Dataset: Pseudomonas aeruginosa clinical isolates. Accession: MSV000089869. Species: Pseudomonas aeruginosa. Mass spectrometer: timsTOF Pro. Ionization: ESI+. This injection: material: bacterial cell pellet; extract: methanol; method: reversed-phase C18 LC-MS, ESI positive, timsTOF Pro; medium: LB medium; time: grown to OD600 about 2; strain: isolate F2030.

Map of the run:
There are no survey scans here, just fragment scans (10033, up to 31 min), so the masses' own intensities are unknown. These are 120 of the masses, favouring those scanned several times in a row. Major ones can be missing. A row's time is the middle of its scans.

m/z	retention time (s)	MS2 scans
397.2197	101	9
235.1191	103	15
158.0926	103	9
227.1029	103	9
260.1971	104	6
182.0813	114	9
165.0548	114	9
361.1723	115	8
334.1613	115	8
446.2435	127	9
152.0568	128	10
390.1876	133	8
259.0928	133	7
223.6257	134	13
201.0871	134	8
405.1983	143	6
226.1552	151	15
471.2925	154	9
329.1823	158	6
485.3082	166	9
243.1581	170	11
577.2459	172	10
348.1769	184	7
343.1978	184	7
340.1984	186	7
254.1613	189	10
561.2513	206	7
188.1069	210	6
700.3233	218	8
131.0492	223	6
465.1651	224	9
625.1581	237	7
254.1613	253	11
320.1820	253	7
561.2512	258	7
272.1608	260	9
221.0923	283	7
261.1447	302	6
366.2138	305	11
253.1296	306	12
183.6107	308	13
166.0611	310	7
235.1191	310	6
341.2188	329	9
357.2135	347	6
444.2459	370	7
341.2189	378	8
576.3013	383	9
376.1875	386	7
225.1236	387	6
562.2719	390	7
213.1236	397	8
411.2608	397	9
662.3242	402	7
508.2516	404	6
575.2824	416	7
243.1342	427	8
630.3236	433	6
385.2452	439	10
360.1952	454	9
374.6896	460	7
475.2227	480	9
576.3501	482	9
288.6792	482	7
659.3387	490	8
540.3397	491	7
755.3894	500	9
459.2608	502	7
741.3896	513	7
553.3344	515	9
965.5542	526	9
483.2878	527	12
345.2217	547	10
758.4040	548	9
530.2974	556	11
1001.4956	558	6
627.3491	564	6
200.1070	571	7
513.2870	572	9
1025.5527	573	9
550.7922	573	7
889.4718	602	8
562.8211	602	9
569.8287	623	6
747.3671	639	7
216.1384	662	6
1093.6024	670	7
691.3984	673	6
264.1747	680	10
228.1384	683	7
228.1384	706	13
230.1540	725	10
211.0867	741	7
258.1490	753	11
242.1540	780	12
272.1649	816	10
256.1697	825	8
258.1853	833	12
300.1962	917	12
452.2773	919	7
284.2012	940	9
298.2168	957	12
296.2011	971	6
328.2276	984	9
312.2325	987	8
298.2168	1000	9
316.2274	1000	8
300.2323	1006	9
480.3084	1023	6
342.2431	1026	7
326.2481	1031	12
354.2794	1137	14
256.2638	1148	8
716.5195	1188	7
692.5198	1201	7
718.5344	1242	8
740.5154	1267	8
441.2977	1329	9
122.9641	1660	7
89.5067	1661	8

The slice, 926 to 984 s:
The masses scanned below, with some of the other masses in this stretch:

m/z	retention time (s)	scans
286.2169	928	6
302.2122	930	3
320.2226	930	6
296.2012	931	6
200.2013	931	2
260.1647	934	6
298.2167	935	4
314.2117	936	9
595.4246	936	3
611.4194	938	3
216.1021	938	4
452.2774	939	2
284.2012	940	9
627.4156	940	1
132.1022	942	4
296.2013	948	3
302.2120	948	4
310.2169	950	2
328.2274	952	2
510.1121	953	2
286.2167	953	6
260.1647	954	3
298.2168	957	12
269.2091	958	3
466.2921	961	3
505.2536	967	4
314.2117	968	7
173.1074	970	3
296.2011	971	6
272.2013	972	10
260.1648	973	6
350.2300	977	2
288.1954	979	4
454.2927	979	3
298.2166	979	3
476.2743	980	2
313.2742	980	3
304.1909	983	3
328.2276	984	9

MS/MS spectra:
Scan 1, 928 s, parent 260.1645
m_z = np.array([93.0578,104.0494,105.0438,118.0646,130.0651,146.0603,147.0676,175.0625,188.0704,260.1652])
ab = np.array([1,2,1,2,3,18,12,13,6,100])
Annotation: C16H21NO2, seen as [M+H]+. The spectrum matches 2-heptyl-3-hydroxy-4(1H)-Quinolone, CCCCCCCc1[nH]c2ccccc2c(=O)c1O (MSI level 2). Belongs to Quinolines and derivatives.
Peak assignments: m/z 104.0494 C7H6N+; m/z 118.0646 C8H8N+; m/z 130.0651 C9H8N+; m/z 146.0603 C9H8NO+; m/z 147.0676 C9H9NO+•; m/z 175.0625 C10H9NO2+•; m/z 188.0704 C11H10NO2+ (loss of C5H12); m/z 260.1652 C16H22NO2+ precursor

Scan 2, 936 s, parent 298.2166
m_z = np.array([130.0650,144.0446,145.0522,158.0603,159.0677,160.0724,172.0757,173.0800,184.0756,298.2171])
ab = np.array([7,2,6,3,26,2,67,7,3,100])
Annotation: Level 3: C20H27NO | [M+H]+ | CCCCCCCCC=CCc1cc(=O)c2ccccc2[nH]1 or isomer The spectrum does not place double bonds or branches.
Peak assignments: m/z 130.0650 C9H8N+; m/z 158.0603 C10H8NO+; m/z 159.0677 C10H9NO+•; m/z 172.0757 C11H10NO+; m/z 184.0756 C12H10NO+; m/z 298.2171 C20H28NO+ precursor

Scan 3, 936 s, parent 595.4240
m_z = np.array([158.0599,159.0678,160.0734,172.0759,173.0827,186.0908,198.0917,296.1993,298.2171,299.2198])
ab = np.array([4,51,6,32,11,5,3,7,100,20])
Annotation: Elutes with scan 2, and the two masses fit one molecule, C20H27NO, as [M+H]+ there and [2M+H]+ here. The ion is then C40H55N2O2+.
Peak assignments: m/z 159.0678 C10H9NO+•; m/z 172.0759 C11H10NO+; m/z 173.0827 C11H11NO+•; m/z 186.0908 C12H12NO+; m/z 298.2171 C20H28NO+

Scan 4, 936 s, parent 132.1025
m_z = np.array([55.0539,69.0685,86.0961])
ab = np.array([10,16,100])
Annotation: Likely formula C6H13NO2 ([M+H]+, ion C6H14NO2+). (p = 1.00). Likely class: Carboxylic acids and derivatives.
Peak assignments: m/z 55.0539 C4H7+ (loss of C2H7NO2); m/z 86.0961 C5H12N+ (loss of CH2O2)
Chance of each structure for C6H13NO2 [M+H]+: Leucine, CC(C)CC(N)C(=O)O 0.26; Isoleucine, CCC(C)C(N)C(=O)O 0.08; not listed 0.66

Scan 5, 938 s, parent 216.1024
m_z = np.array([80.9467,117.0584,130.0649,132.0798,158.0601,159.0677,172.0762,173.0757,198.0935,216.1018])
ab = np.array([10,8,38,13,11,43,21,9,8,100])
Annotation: Likely formula C13H13NO2 ([M+H]+, ion C13H14NO2+). A better scan would help confirm this. (p = 0.75).
Peak assignments: m/z 117.0584 C8H7N+•; m/z 130.0649 C9H8N+ (loss of C4H6O2); m/z 158.0601 C10H8NO+ (loss of C3H6O); m/z 159.0677 C10H9NO+•; m/z 172.0762 C11H10NO+ (loss of C2H4O); m/z 216.1018 C13H14NO2+ precursor

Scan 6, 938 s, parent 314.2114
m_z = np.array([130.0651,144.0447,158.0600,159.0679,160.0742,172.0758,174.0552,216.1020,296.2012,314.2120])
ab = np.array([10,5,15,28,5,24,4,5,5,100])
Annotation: Level 3: related to the [M+H]+ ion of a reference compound, CCCCCC=CCc1c(C)c(O)c2ccccc2[n+]1[O-], with +C2H4 (+28.0313 Da). 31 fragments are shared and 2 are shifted. That gives C20H27NO2 ([M+H]+). The formula is firmer than the structure.
Peak assignments: m/z 130.0651 C9H8N+; m/z 144.0447 C9H6NO+; m/z 158.0600 C10H8NO+; m/z 159.0679 C10H9NO+•; m/z 172.0758 C11H10NO+; m/z 174.0552 C10H8NO2+; m/z 216.1020 C13H14NO2+ (loss of C7H14); m/z 296.2012 C20H26NO+ (loss of H2O); m/z 314.2120 C20H28NO2+ precursor

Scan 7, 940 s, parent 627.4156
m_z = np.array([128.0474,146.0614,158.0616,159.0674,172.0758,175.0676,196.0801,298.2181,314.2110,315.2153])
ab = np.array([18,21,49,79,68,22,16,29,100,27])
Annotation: Best ion formula, uncertain: C40H55N2O4+. (p = 0.58).
Peak assignments: m/z 159.0674 C10H9NO+•; m/z 172.0758 C11H10NO+; m/z 314.2110 C20H28NO2+

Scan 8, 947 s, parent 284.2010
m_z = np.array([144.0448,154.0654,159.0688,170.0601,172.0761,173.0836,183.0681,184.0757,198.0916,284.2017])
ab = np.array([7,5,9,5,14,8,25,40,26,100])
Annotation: Formula candidates: C19H26NO+ 0.83. Top candidate: [M+H]+ of C19H25NO. Under C19H26NO+: fragments: 198.0916 C13H12NO+, 184.0757 C12H10NO+, 172.0761 C11H10NO+, 170.0601 C11H8NO+, 154.0654 C11H8N+, 144.0448 C9H6NO+.

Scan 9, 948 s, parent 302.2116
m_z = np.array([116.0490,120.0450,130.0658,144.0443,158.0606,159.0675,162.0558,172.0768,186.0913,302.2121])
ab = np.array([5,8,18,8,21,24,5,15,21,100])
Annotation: Likely formula C19H27NO2 ([M+H]+, ion C19H28NO2+). (p = 0.96). Likely class: Quinolines and derivatives.
Peak assignments: m/z 116.0490 C8H6N+; m/z 120.0450 C7H6NO+; m/z 130.0658 C9H8N+; m/z 144.0443 C9H6NO+; m/z 158.0606 C10H8NO+; m/z 159.0675 C10H9NO+•; m/z 162.0558 C9H8NO2+; m/z 172.0768 C11H10NO+; m/z 186.0913 C12H12NO+; m/z 302.2121 C19H28NO2+ precursor
Chance of each structure for C19H27NO2 [M+H]+: 2-decyl-1-hydroxyquinolin-4-one, CCCCCCCCCCc1cc(=O)c2ccccc2n1O (in silico) 0.11; not listed 0.89

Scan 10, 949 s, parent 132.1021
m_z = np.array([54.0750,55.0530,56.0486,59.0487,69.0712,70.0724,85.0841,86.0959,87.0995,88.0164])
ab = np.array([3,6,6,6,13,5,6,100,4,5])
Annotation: Likely formula C6H13NO2 ([M+H]+, ion C6H14NO2+). (p = 0.93). Likely class: Carboxylic acids and derivatives. A better scan would help confirm this.
Peak assignments: m/z 56.0486 C3H6N+ (loss of C3H8O2); m/z 59.0487 C3H7O+ (loss of C3H7NO); m/z 86.0959 C5H12N+ (loss of CH2O2)
Chance of each structure for C6H13NO2 [M+H]+: Leucine, CC(C)CC(N)C(=O)O 0.47; Isoleucine, CCC(C)C(N)C(=O)O 0.07; not listed 0.46

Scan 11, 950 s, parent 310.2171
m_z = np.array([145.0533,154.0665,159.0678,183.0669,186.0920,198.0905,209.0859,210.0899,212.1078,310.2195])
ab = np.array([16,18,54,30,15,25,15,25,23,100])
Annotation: Not annotated.

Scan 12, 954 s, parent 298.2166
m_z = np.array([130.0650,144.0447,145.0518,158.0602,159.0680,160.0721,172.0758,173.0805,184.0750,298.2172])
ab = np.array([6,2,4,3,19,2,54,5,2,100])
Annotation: Likely formula C20H27NO ([M+H]+, ion C20H28NO+). (p = 0.99). Likely class: Quinolines and derivatives.
Peak assignments: m/z 130.0650 C9H8N+; m/z 158.0602 C10H8NO+; m/z 159.0680 C10H9NO+•; m/z 172.0758 C11H10NO+; m/z 298.2172 C20H28NO+ precursor
Chance of each structure for C20H27NO [M+H]+: 2-[(Z)-undec-4-enyl]-1H-quinolin-4-one, CCCCCCC=CCCCc1cc(=O)c2ccccc2[nH]1 0.22; not listed 0.78

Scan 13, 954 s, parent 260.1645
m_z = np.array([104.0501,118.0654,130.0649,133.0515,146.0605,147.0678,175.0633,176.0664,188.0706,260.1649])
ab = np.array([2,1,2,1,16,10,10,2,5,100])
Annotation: [M+H]+ of 2-heptyl-3-hydroxy-4(1H)-Quinolone (C16H21NO2); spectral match. CCCCCCCc1[nH]c2ccccc2c(=O)c1O. Class: Organoheterocyclic compounds / Quinolines and derivatives.
Peak assignments: m/z 104.0501 C7H6N+; m/z 118.0654 C8H8N+; m/z 130.0649 C9H8N+; m/z 146.0605 C9H8NO+; m/z 147.0678 C9H9NO+•; m/z 175.0633 C10H9NO2+•; m/z 188.0706 C11H10NO2+ (loss of C5H12); m/z 260.1649 C16H22NO2+ precursor

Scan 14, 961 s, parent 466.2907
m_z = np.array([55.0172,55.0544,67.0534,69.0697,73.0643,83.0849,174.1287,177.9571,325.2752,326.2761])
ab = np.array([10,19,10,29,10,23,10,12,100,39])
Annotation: lysophosphatidylethanolamine; LPE 17:1; C22H44NO7P; [M+H]+. The chain is known only by its carbons and double bonds.
Peak assignments: m/z 55.0172 C3H3O+; m/z 55.0544 C4H7+; m/z 67.0534 C5H7+; m/z 69.0697 C5H9+; m/z 73.0643 C4H9O+; m/z 83.0849 C6H11+; m/z 174.1287 C12H16N+; m/z 325.2752 C20H37O3+

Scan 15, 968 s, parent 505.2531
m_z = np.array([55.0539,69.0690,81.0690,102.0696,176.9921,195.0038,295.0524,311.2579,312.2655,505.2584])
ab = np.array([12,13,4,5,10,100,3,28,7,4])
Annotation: Likely formula C22H43O9P ([M+Na]+, ion C22H43NaO9P+). (p = 0.94). Likely class: Glycerophospholipids.
Peak assignments: m/z 55.0539 C4H7+; m/z 69.0690 C5H9+; m/z 176.9921 C3H7NaO5P+; m/z 195.0038 C3H9NaO6P+; m/z 311.2579 C19H35O3+; m/z 505.2584 C22H43NaO9P+ precursor

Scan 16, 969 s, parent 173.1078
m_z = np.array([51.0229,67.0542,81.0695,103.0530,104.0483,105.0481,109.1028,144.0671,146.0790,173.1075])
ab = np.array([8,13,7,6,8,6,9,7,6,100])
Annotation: Best ion formula, uncertain: C11H13N2+.

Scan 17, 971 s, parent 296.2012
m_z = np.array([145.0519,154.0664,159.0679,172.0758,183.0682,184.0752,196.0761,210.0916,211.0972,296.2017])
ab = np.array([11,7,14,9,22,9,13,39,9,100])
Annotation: Best ion formula, uncertain: C20H26NO+. (p = 0.81). Likely class: Quinolines and derivatives.
Peak assignments: m/z 145.0519 C9H7NO+•; m/z 159.0679 C10H9NO+•; m/z 172.0758 C11H10NO+; m/z 183.0682 C12H9NO+•; m/z 184.0752 C12H10NO+; m/z 196.0761 C13H10NO+; m/z 210.0916 C14H12NO+ (loss of C6H14); m/z 296.2017 C20H26NO+ precursor

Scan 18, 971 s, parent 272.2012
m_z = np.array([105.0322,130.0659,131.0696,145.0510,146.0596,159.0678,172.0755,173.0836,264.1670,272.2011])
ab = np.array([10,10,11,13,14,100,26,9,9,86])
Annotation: [M+H]+ of C18H25NO; a weak lead is 2-Nonylquinolin-4(1h)-One, CCCCCCCCCc1cc(=O)c2ccccc2[nH]1 or something close to it. (p = 0.58). Likely class: Quinolines and derivatives.
Peak assignments: m/z 130.0659 C9H8N+; m/z 146.0596 C9H8NO+; m/z 159.0678 C10H9NO+•; m/z 172.0755 C11H10NO+; m/z 272.2011 C18H26NO+ precursor
Chance of each structure for C18H25NO [M+H]+: 2-Nonylquinolin-4(1h)-One, CCCCCCCCCc1cc(=O)c2ccccc2[nH]1 0.31; 1-methyl-2-octylquinolin-4-one, CCCCCCCCc1cc(=O)c2ccccc2n1C 0.05; not listed 0.64

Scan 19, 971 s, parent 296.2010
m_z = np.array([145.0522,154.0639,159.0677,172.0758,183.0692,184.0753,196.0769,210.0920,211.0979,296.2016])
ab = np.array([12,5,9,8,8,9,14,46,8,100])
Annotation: Best ion formula, uncertain: C20H26NO+. (p = 0.81). Likely class: Quinolines and derivatives.
Peak assignments: m/z 145.0522 C9H7NO+•; m/z 159.0677 C10H9NO+•; m/z 172.0758 C11H10NO+; m/z 184.0753 C12H10NO+; m/z 210.0920 C14H12NO+ (loss of C6H14); m/z 296.2016 C20H26NO+ precursor

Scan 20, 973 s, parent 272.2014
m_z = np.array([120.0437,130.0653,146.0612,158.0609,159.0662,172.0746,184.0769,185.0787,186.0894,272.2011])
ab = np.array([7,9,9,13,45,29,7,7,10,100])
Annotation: Ion formula C18H26NO+; adduct and structure open.

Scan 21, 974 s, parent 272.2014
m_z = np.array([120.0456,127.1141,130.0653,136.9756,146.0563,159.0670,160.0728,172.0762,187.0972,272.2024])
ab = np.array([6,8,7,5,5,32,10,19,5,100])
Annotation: [M+H]+ of C18H25NO; a weak lead is 2-Nonylquinolin-4(1h)-One, CCCCCCCCCc1cc(=O)c2ccccc2[nH]1 or something close to it.

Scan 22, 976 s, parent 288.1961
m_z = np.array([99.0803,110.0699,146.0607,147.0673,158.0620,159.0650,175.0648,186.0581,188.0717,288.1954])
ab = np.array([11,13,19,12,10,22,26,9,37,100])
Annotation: Ion formula C18H26NO2+; adduct and structure open.

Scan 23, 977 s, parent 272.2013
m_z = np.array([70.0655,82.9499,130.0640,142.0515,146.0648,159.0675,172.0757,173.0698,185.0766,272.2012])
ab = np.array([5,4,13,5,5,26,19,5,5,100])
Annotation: Likely formula C18H25NO ([M+H]+, ion C18H26NO+).

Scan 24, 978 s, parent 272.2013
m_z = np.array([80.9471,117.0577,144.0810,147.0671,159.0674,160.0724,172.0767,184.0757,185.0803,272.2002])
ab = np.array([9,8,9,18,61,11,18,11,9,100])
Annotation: Likely formula C18H25NO ([M+H]+, ion C18H26NO+). (p = 0.84). Likely class: Quinolines and derivatives.
Peak assignments: m/z 117.0577 C8H7N+•; m/z 144.0810 C10H10N+; m/z 147.0671 C9H9NO+•; m/z 159.0674 C10H9NO+•; m/z 172.0767 C11H10NO+; m/z 272.2002 C18H26NO+ precursor

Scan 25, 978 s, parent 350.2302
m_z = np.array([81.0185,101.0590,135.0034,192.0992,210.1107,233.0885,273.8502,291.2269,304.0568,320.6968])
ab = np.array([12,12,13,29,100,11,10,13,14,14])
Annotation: Ion formula C18H33NNaO4+; adduct and structure open. (p = 0.95).
Peak assignments: m/z 101.0590 C5H9O2+; m/z 192.0992 C9H15NNaO2+; m/z 210.1107 C9H17NNaO3+

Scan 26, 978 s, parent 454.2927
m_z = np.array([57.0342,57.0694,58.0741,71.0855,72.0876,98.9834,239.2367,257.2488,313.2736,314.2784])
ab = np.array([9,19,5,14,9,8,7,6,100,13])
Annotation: [M+H]+ of LPE 16:0, C21H44NO7P (rule-based lipid annotation). Branching and the place of the chain on the backbone are not determined.
Peak assignments: m/z 57.0342 C3H5O+; m/z 57.0694 C4H9+; m/z 71.0855 C5H11+; m/z 98.9834 H4O4P+; m/z 239.2367 C16H31O+; m/z 313.2736 C19H37O3+

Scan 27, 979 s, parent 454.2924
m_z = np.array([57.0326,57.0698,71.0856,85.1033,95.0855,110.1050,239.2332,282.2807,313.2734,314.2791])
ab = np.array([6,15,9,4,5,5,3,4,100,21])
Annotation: Lipid: LPE 16:0 (C21H44NO7P, [M+H]+).
Peak assignments: m/z 57.0326 C3H5O+; m/z 57.0698 C4H9+; m/z 71.0856 C5H11+; m/z 95.0855 C7H11+; m/z 313.2734 C19H37O3+

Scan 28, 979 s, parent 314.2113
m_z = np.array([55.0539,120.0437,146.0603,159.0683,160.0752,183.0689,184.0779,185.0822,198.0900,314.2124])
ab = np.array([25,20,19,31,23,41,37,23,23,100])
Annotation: Likely formula C20H27NO2 ([M+H]+, ion C20H28NO2+). (p = 0.76). Likely class: Quinolines and derivatives.
Peak assignments: m/z 55.0539 C4H7+; m/z 120.0437 C7H6NO+; m/z 146.0603 C9H8NO+; m/z 159.0683 C10H9NO+•; m/z 160.0752 C10H10NO+; m/z 183.0689 C12H9NO+•; m/z 314.2124 C20H28NO2+ precursor

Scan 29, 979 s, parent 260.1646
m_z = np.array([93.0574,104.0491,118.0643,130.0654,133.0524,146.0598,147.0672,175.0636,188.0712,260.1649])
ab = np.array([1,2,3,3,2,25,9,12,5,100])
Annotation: [M+H]+ of 2-heptyl-3-hydroxy-4(1H)-Quinolone (C16H21NO2); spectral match. CCCCCCCc1[nH]c2ccccc2c(=O)c1O Isomers are not excluded. Belongs to Organoheterocyclic compounds > Quinolines and derivatives.
Peak assignments: m/z 104.0491 C7H6N+; m/z 118.0643 C8H8N+; m/z 130.0654 C9H8N+; m/z 146.0598 C9H8NO+; m/z 147.0672 C9H9NO+•; m/z 175.0636 C10H9NO2+•; m/z 188.0712 C11H10NO2+ (loss of C5H12); m/z 260.1649 C16H22NO2+ precursor

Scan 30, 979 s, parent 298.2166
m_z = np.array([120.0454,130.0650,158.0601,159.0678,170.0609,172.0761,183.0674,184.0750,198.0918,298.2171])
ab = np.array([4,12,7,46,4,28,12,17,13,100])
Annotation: Fragments with one fitting formula: 130.0650 C9H8N+.

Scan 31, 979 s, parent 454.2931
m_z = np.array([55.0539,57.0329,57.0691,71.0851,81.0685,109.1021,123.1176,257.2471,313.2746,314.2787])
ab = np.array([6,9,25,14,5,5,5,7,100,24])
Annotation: Lipid: LPE 16:0 (C21H44NO7P, [M+H]+).
Peak assignments: m/z 55.0539 C4H7+; m/z 57.0329 C3H5O+; m/z 57.0691 C4H9+; m/z 71.0851 C5H11+; m/z 109.1021 C8H13+; m/z 123.1176 C9H15+; m/z 257.2471 C16H33O2+; m/z 313.2746 C19H37O3+

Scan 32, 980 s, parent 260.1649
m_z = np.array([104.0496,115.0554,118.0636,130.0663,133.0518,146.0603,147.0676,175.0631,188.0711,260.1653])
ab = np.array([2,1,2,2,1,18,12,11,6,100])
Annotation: [M+H]+, C16H21NO2, CCCCCCCc1[nH]c2ccccc2c(=O)c1O, 2-heptyl-3-hydroxy-4(1H)-Quinolone [level 2]. (Organoheterocyclic compounds / Quinolines and derivatives).
Peak assignments: m/z 104.0496 C7H6N+; m/z 146.0603 C9H8NO+; m/z 147.0676 C9H9NO+•; m/z 175.0631 C10H9NO2+•; m/z 188.0711 C11H10NO2+ (loss of C5H12); m/z 260.1653 C16H22NO2+ precursor

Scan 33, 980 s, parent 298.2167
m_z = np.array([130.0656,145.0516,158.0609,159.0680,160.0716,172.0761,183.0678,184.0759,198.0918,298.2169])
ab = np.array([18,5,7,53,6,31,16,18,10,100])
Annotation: Formula candidates: C20H28NO+ 0.89. Top candidate: [M+H]+ of C20H27NO. Under C20H28NO+: assigned ions: 198.0918 C13H12NO+, 184.0759 C12H10NO+, 172.0761 C11H10NO+, 158.0609 C10H8NO+, 130.0656 C9H8N+.

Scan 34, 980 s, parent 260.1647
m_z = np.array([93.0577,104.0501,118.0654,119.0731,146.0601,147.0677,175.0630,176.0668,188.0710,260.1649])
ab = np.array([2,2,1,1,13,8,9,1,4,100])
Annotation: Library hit: 2-heptyl-3-hydroxy-4(1H)-Quinolone; C16H21NO2; [M+H]+; CCCCCCCc1[nH]c2ccccc2c(=O)c1O. Class: Organoheterocyclic compounds / Quinolines and derivatives.
Peak assignments: m/z 93.0577 C6H7N+•; m/z 104.0501 C7H6N+; m/z 118.0654 C8H8N+; m/z 146.0601 C9H8NO+; m/z 147.0677 C9H9NO+•; m/z 175.0630 C10H9NO2+•; m/z 188.0710 C11H10NO2+ (loss of C5H12); m/z 260.1649 C16H22NO2+ precursor

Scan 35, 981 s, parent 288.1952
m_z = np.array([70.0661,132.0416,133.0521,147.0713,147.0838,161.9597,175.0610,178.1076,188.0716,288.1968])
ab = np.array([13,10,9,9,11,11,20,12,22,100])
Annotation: Ion formula C18H26NO2+; adduct and structure open. A better scan would help confirm this.

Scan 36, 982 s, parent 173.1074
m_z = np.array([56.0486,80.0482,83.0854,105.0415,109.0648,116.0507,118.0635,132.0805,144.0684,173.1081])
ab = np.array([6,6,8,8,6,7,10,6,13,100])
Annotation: Ion formula C11H13N2+; adduct and structure open.

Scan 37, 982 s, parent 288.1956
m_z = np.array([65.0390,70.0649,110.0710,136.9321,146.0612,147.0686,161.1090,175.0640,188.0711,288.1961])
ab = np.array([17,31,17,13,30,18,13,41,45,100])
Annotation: Ion formula C18H26NO2+; adduct and structure open.

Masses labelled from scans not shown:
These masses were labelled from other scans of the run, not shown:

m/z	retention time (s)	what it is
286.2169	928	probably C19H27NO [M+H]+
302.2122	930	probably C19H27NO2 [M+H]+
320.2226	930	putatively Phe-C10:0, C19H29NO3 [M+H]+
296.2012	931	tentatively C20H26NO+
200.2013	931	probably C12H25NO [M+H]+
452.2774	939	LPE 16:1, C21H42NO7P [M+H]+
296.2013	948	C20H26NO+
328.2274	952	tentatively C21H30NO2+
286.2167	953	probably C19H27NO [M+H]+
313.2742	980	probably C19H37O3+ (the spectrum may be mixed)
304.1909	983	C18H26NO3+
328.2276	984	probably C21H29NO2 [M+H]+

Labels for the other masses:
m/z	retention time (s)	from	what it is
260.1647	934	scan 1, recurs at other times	putatively 2-heptyl-3-hydroxy-4(1H)-Quinolone, C16H21NO2 [M+H]+ (perhaps background, or a peak's tail)
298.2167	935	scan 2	tentatively CCCCCCCCC=CCc1cc(=O)c2ccccc2[nH]1 or an isomer, C20H27NO [M+H]+
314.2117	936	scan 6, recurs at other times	probably C20H27NO2 [M+H]+ (perhaps background, or a peak's tail)
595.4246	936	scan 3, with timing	probably [2M+H]+ of the molecule that gives 298.2167 (tentatively CCCCCCCCC=CCc1cc(=O)c2ccccc2[nH]1 or an isomer)
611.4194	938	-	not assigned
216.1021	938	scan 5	probably C13H13NO2 [M+H]+
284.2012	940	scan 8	not assigned
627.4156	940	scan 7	tentatively C40H55N2O4+
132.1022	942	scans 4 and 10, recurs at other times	probably C6H13NO2 [M+H]+ (perhaps background, or a peak's tail)
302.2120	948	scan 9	probably C19H27NO2 [M+H]+
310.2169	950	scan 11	not assigned
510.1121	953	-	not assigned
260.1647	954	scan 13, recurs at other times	putatively 2-heptyl-3-hydroxy-4(1H)-Quinolone, C16H21NO2 [M+H]+ (perhaps background, or a peak's tail)
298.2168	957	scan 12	probably C20H27NO [M+H]+
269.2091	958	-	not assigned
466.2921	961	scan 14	LPE 17:1, C22H44NO7P [M+H]+
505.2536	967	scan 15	probably C22H43O9P [M+Na]+
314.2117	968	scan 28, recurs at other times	probably C20H27NO2 [M+H]+ (perhaps background, or a peak's tail)
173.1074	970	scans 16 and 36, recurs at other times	tentatively C11H13N2+ (perhaps background, or a peak's tail)
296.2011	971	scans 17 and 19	tentatively C20H26NO+
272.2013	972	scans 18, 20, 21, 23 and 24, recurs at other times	tentatively 2-Nonylquinolin-4(1h)-One or an isomer, C18H25NO [M+H]+ (perhaps background, or a peak's tail)
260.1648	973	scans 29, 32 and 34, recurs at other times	putatively 2-heptyl-3-hydroxy-4(1H)-Quinolone, C16H21NO2 [M+H]+ (perhaps background, or a peak's tail)
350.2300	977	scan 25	C18H33NNaO4+
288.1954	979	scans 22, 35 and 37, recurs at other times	probably C18H26NO2+ (perhaps background, or a peak's tail)
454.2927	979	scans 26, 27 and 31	LPE 16:0, C21H44NO7P [M+H]+
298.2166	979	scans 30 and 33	not assigned
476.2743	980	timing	probably [M+Na]+ of the molecule that gives 454.2927 (LPE 16:0)

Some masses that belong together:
- At 935 s, 2 masses probably come from one molecule, tentatively CCCCCCCCC=CCc1cc(=O)c2ccccc2[nH]1 or an isomer (C20H27NO): 298.2167 [M+H]+ and 595.4246 [2M+H]+.
- At 979 s, 2 masses probably come from one molecule, LPE 16:0 (C21H44NO7P): 454.2927 [M+H]+ and 476.2743 [M+Na]+.